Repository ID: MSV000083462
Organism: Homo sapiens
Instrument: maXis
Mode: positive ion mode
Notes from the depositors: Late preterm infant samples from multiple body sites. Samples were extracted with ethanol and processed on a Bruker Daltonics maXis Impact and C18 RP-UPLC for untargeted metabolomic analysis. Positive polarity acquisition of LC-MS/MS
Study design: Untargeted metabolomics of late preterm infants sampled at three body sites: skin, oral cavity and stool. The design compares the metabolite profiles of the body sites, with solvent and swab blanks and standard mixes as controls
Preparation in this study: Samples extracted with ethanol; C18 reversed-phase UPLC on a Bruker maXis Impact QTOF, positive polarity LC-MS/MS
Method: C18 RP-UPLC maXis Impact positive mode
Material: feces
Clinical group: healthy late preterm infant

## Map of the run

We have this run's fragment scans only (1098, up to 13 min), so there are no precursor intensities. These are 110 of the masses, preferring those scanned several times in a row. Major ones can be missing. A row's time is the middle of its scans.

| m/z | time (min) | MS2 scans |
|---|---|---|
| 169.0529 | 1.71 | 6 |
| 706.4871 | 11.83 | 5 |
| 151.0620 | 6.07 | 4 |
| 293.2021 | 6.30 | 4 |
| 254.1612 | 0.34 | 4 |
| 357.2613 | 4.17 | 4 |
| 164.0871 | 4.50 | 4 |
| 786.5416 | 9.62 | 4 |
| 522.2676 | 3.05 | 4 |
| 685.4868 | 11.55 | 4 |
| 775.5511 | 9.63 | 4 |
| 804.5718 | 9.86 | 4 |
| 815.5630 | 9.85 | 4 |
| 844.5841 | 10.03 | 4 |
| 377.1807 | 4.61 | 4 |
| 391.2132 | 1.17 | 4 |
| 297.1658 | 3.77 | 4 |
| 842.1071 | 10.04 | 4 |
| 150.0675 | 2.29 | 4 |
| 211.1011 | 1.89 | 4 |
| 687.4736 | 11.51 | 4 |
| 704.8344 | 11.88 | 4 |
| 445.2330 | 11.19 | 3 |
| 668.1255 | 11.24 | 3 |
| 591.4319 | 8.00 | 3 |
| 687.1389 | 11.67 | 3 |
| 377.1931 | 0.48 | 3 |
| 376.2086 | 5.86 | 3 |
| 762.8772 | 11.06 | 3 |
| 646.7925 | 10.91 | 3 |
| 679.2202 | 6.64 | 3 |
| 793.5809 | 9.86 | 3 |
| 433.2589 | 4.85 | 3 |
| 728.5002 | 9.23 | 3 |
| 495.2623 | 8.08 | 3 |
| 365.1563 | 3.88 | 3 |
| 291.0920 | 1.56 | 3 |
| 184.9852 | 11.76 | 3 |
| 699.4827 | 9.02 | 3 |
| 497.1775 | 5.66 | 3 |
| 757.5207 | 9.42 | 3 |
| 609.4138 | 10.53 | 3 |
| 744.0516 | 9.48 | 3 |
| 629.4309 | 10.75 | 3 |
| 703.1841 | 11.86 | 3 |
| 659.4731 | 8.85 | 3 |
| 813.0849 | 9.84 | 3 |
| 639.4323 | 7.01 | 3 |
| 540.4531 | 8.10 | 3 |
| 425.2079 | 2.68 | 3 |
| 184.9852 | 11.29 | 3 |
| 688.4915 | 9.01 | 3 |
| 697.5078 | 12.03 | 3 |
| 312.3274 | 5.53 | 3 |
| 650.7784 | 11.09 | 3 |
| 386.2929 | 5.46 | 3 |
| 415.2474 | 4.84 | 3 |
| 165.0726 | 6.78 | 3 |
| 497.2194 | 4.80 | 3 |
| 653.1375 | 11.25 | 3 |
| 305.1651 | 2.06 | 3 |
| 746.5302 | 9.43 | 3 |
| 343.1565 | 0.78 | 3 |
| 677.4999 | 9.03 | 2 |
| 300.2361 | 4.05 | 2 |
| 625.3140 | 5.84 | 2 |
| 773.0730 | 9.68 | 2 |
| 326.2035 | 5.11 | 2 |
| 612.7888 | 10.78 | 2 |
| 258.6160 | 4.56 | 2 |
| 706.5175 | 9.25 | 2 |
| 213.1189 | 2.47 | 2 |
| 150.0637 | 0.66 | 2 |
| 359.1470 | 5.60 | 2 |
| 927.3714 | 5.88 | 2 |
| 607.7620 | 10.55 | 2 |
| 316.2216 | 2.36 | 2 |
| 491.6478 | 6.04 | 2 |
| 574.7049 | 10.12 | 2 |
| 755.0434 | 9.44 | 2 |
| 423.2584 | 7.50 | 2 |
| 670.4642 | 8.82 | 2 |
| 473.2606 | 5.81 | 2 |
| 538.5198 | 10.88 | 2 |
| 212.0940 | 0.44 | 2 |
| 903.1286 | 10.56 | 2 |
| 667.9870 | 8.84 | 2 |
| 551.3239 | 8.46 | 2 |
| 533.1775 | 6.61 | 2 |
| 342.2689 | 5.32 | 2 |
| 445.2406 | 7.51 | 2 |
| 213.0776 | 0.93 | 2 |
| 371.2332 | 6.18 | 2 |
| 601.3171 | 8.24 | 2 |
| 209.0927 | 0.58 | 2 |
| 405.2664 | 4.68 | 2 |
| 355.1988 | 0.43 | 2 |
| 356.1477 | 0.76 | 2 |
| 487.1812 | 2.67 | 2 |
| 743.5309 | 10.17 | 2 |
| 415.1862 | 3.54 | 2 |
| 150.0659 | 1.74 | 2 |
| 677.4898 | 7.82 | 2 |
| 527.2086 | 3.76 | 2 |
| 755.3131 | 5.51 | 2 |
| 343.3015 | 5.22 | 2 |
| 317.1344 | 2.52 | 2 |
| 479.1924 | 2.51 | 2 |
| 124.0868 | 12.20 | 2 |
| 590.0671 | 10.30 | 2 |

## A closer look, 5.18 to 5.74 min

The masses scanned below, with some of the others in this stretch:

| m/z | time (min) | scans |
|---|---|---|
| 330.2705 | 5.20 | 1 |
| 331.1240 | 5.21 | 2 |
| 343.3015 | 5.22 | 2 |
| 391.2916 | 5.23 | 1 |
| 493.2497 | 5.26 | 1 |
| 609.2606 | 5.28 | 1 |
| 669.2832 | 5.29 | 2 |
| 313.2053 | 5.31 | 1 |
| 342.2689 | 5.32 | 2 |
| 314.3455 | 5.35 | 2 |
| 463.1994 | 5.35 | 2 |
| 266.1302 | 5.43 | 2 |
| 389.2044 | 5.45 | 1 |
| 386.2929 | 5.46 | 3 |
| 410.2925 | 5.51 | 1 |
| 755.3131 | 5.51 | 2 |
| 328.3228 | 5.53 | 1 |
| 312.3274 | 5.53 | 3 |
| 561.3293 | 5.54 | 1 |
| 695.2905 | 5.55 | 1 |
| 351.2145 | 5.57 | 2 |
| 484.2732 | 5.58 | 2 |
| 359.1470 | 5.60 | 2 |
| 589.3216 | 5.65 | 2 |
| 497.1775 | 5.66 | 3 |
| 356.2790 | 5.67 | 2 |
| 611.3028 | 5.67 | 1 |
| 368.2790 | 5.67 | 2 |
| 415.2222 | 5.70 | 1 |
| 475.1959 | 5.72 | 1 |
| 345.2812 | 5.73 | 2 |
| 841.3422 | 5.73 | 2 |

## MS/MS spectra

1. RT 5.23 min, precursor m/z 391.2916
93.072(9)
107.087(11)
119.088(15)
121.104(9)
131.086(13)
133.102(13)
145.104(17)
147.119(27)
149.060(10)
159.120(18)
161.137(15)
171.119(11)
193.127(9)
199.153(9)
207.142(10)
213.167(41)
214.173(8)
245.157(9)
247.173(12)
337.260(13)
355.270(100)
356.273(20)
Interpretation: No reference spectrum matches. No formula scored well. Precursor loses 2 H2O to 355.270, 3 H2O to 337.260. By mass alone: 107.087 C8H11+, 93.072 C7H9+.

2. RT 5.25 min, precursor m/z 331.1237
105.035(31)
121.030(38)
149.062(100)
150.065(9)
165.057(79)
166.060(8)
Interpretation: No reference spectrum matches. Candidate ion formulas, none certain: C16H19N4O2S+, score 0.45.

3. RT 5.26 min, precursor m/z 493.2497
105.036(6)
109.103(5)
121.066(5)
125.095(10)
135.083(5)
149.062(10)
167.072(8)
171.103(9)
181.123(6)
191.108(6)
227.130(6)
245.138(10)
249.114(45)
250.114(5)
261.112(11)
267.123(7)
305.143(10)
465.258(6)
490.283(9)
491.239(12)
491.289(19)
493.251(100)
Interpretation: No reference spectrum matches. No formula scored well. Precursor loses CO to 465.258. By mass alone: 109.103 C8H13+.

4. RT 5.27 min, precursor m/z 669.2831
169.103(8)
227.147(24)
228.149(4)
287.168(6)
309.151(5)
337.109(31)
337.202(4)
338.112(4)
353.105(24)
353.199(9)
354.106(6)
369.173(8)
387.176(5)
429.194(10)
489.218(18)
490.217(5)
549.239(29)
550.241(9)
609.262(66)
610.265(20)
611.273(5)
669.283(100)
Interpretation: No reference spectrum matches. No formula scored well. Precursor loses C2H4O2 to 609.262, C6H12O6 to 489.218.

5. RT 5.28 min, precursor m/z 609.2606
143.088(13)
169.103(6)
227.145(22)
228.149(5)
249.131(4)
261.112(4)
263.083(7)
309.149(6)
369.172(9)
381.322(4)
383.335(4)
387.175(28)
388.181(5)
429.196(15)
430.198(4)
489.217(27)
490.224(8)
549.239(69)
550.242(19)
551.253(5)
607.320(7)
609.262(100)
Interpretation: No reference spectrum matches. Candidate ion formulas, none certain: C24H41N4O14+, score 0.15. Precursor loses C2H4O2 to 549.239, C6H12O6 to 429.196.

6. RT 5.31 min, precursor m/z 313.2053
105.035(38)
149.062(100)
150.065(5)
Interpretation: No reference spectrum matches. Candidate ion formulas, none certain: C15H29N4OS+, score 0.14; C16H30N2O2P+, score 0.11.

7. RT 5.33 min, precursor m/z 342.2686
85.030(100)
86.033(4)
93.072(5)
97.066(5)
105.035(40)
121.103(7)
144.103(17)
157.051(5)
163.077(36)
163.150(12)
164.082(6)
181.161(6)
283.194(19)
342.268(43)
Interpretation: Tentatively the lipid CAR 12:1 (C19H36NO4, [M]+). A better scan would help confirm this. Estimated probability 0.57.
Fragment ions:
- 342.268 = C19H36NO4+ precursor
- 283.194 = C16H27O4+
- 181.161 = C12H21O+
- 163.150 = C12H19+
- 163.077 = C10H11O2+
- 157.051 = C7H9O4+
- 144.103 = C7H14NO2+
- 121.103 = C9H13+
- 105.035 = C7H5O+
- 97.066 = C6H9O+
- 93.072 = C7H9+
- 85.030 = C4H5O2+

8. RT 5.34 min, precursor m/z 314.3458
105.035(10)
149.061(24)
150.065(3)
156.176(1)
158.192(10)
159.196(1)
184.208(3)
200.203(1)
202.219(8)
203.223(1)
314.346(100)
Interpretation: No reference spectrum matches. No formula scored well. By mass alone: 158.192 C10H24N+, 156.176 C10H22N+.

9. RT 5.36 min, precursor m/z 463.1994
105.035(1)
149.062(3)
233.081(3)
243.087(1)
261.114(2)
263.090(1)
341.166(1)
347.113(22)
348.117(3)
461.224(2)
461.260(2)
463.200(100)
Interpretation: Ion C22H32NaO9+, likely [M+Na]+ of C22H32O9; structure open. A better scan would help confirm this. Estimated probability 0.74.
Fragment ions:
- 463.200 = C22H32NaO9+ precursor
- 347.113 = C16H20NaO7+
- 261.114 = C15H17O4+
- 105.035 = C7H5O+

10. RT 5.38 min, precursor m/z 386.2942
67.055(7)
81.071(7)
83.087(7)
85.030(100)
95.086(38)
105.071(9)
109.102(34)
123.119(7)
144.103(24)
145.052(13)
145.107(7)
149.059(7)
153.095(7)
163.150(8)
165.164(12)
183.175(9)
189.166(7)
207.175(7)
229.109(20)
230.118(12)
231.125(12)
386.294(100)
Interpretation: Tentatively the lipid CAR 14:1;O (C21H39NO5, [M+H]+). A better scan would help confirm this. Estimated probability 0.69.
Fragment ions:
- 386.294 = C21H40NO5+ precursor
- 231.125 = C11H19O5+
- 229.109 = C11H17O5+
- 207.175 = C14H23O+
- 189.166 = C14H21+
- 183.175 = C12H23O+
- 165.164 = C12H21+
- 163.150 = C12H19+
- 149.059 = C9H9O2+
- 144.103 = C7H14NO2+
- 123.119 = C9H15+
- 109.102 = C8H13+
- 105.071 = C8H9+
- 95.086 = C7H11+
- 85.030 = C4H5O2+
- 83.087 = C6H11+
- 81.071 = C6H9+
- 67.055 = C5H7+

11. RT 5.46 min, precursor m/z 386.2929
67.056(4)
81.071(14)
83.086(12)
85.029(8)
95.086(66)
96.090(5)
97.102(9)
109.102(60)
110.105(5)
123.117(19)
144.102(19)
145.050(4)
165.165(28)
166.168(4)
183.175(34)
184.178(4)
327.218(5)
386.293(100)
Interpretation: Ion C21H40NO5+, likely [M+H]+ of C21H39NO5; structure open. Estimated probability 0.85.
Fragment ions:
- 386.293 = C21H40NO5+ precursor
- 327.218 = C18H31O5+
- 183.175 = C12H23O+
- 165.165 = C12H21+
- 145.050 = C6H9O4+
- 144.102 = C7H14NO2+
- 123.117 = C9H15+
- 109.102 = C8H13+
- 97.102 = C7H13+
- 95.086 = C7H11+
- 85.029 = C4H5O2+
- 83.086 = C6H11+
- 81.071 = C6H9+
- 67.056 = C5H7+

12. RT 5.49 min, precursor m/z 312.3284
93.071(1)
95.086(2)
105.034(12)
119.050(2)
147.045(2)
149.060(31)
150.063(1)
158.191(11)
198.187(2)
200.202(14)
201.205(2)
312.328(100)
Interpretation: Ion formula probably C20H42NO+. This spectrum alone may not be enough to confirm it.

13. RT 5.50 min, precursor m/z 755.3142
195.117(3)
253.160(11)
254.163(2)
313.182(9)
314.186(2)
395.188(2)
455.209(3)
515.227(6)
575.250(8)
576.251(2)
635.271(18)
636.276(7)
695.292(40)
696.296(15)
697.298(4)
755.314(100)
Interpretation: Ion formula probably C34H52NaO17+. Estimated probability 0.67.
Fragment ions:
- 755.314 = C34H52NaO17+ precursor
- 313.182 = C20H25O3+
- 195.117 = C15H15+

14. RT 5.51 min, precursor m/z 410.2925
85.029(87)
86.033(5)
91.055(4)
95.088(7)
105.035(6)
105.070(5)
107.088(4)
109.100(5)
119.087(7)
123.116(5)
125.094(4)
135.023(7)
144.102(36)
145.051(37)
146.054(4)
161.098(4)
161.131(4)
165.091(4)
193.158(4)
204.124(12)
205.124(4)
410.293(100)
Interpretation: Lipid: CAR 16:3;O (C23H39NO5, [M+H]+).
Fragment ions:
- 410.293 = C23H40NO5+ precursor
- 205.124 = C13H17O2+
- 204.124 = C9H18NO4+
- 193.158 = C13H21O+
- 165.091 = C10H13O2+
- 161.098 = C11H13O+
- 145.051 = C6H9O4+
- 144.102 = C7H14NO2+
- 125.094 = C8H13O+
- 123.116 = C9H15+
- 119.087 = C9H11+
- 109.100 = C8H13+
- 105.070 = C8H9+
- 105.035 = C7H5O+
- 91.055 = C7H7+
- 85.029 = C4H5O2+

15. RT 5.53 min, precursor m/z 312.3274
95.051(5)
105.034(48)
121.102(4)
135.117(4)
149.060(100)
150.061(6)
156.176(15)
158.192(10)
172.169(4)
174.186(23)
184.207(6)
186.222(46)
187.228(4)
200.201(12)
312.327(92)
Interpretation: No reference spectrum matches. No formula scored well. By mass alone: 174.186 C10H24NO+, 158.192 C10H24N+, 156.176 C10H22N+.

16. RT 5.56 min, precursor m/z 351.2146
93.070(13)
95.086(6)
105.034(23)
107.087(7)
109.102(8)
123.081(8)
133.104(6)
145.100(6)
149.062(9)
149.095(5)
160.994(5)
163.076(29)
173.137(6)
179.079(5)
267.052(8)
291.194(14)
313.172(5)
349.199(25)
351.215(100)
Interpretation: The ion is C20H31O5+. A better scan would help confirm this. Estimated probability 0.95.
Fragment ions:
- 351.215 = C20H31O5+ precursor
- 291.194 = C18H27O3+
- 163.076 = C10H11O2+
- 149.095 = C10H13O+
- 145.100 = C11H13+
- 123.081 = C8H11O+
- 109.102 = C8H13+
- 107.087 = C8H11+
- 105.034 = C7H5O+
- 95.086 = C7H11+
- 93.070 = C7H9+

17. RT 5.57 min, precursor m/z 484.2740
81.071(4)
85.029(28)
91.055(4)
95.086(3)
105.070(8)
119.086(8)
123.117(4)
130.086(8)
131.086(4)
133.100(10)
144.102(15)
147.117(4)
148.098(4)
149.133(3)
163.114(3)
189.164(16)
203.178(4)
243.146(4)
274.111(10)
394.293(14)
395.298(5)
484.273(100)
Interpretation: Ion formula probably C21H42NO11+. This spectrum alone may not be enough to confirm it. Estimated probability 0.55.
Fragment ions:
- 484.273 = C21H42NO11+ precursor
- 274.111 = C8H20NO9+
- 203.178 = C15H23+
- 189.164 = C14H21+
- 149.133 = C11H17+
- 147.117 = C11H15+
- 133.100 = C10H13+
- 131.086 = C10H11+
- 123.117 = C9H15+
- 119.086 = C9H11+
- 105.070 = C8H9+
- 95.086 = C7H11+
- 91.055 = C7H7+
- 85.029 = C4H5O2+
- 81.071 = C6H9+

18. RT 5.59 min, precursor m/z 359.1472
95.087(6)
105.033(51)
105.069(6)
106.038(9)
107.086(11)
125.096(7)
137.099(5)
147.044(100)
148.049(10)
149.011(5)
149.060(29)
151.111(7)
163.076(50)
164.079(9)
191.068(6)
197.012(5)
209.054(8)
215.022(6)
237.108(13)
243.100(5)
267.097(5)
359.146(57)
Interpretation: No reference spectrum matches. No formula scored well. By mass alone: 95.087 C7H11+.

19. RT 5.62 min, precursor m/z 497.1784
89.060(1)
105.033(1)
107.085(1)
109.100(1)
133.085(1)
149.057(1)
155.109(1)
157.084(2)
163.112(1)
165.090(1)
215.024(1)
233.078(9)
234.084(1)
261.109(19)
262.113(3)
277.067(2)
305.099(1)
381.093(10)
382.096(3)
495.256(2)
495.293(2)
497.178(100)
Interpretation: Ion C25H30NaO9+, likely [M+Na]+ of C25H30O9; structure open. Estimated probability 0.90.
Fragment ions:
- 497.178 = C25H30NaO9+ precursor
- 381.093 = C19H18NaO7+
- 277.067 = C12H14NaO6+
- 261.109 = C13H18NaO4+
- 233.078 = C11H14NaO4+
- 163.112 = C11H15O+
- 157.084 = C6H14NaO3+
- 149.057 = C7H10NaO2+
- 133.085 = C6H13O3+
- 107.085 = C8H11+
- 105.033 = C7H5O+
- 89.060 = C4H9O2+

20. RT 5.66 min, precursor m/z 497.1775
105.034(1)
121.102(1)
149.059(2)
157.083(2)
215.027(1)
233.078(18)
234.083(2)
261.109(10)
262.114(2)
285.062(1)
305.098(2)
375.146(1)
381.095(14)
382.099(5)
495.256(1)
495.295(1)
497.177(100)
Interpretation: Ion C25H30NaO9+, likely [M+Na]+ of C25H30O9; structure open. Estimated probability 0.90.
Fragment ions:
- 497.177 = C25H30NaO9+ precursor
- 381.095 = C19H18NaO7+
- 305.098 = C14H18NaO6+
- 285.062 = C12H13O8+
- 261.109 = C13H18NaO4+
- 233.078 = C11H14NaO4+
- 157.083 = C6H14NaO3+
- 121.102 = C9H13+
- 105.034 = C7H5O+

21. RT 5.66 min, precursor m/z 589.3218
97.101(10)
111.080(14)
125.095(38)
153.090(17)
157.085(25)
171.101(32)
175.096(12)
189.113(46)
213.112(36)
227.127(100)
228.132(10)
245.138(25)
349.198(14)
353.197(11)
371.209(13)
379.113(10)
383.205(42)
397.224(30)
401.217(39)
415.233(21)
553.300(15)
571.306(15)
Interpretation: Ion formula probably C29H49O12+.
Fragment ions:
- 571.306 = C29H47O11+
- 553.300 = C29H45O10+
- 415.233 = C21H35O8+
- 401.217 = C20H33O8+
- 397.224 = C21H33O7+
- 383.205 = C20H31O7+
- 371.209 = C19H31O7+
- 353.197 = C19H29O6+
- 349.198 = C20H29O5+
- 245.138 = C12H21O5+
- 227.127 = C12H19O4+
- 213.112 = C11H17O4+
- 189.113 = C9H17O4+
- 175.096 = C8H15O4+
- 171.101 = C9H15O3+
- 157.085 = C8H13O3+
- 153.090 = C9H13O2+
- 125.095 = C8H13O+
- 111.080 = C7H11O+
- 97.101 = C7H13+

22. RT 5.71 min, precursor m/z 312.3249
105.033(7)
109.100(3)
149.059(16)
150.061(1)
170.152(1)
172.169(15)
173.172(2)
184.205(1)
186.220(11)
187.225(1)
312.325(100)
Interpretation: Ion formula probably C20H42NO+. This spectrum alone may not be enough to confirm it. Estimated probability 0.64.
Ranked candidates for C20H41NO [M+H]+:
- Icosanamide, CCCCCCCCCCCCCCCCCCCC(N)=O: 0.07
- N-ethyloctadecanamide, CCCCCCCCCCCCCCCCCC(=O)NCC: 0.03
- 3,7,11,15-tetramethylhexadecanamide, CC(C)CCCC(C)CCCC(C)CCCC(C)CC(N)=O: 0.03
- not listed: 0.87
Fragment ions:
- 312.325 = C20H42NO+ precursor
- 186.220 = C12H28N+
- 184.205 = C12H26N+
- 172.169 = C10H22NO+
- 109.100 = C8H13+

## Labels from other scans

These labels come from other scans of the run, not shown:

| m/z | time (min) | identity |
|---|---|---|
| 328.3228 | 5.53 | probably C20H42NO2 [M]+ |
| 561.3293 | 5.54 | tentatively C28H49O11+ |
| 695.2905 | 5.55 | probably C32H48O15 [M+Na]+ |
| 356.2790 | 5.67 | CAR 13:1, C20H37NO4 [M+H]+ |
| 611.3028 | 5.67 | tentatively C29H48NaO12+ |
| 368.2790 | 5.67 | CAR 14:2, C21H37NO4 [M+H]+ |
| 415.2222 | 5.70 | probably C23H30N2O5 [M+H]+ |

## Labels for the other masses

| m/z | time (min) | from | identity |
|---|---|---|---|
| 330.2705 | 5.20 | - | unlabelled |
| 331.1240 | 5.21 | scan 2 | unlabelled |
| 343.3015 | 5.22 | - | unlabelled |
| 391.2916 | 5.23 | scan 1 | unlabelled |
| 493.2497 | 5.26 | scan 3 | unlabelled |
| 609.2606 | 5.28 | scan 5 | unlabelled |
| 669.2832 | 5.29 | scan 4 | unlabelled |
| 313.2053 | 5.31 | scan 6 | unlabelled |
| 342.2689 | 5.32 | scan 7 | tentatively CAR 12:1, C19H36NO4 [M]+ |
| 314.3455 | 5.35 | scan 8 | unlabelled |
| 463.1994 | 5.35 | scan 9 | probably C22H32O9 [M+Na]+ |
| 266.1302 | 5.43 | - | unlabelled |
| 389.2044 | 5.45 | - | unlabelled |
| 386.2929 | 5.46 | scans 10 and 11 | tentatively CAR 14:1;O, C21H39NO5 [M+H]+ |
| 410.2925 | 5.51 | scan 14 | CAR 16:3;O, C23H39NO5 [M+H]+ |
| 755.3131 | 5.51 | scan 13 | tentatively C34H52NaO17+ |
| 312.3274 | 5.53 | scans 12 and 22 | tentatively C20H42NO+ |
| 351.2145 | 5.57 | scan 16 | probably C20H31O5+ |
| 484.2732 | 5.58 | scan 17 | tentatively C21H42NO11+ |
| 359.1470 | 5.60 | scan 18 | unlabelled |
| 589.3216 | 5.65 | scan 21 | tentatively C29H49O12+ |
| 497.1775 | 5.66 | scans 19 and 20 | probably C25H30O9 [M+Na]+ |
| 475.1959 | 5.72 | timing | probably [M+H]+ of the molecule that gives 497.1775 (C25H30O9) |
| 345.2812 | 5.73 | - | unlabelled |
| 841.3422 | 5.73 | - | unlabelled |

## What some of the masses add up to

- At 5.66 min, 2 masses probably come from one molecule, C25H30O9: 497.1775 [M+Na]+ and 475.1959 [M+H]+.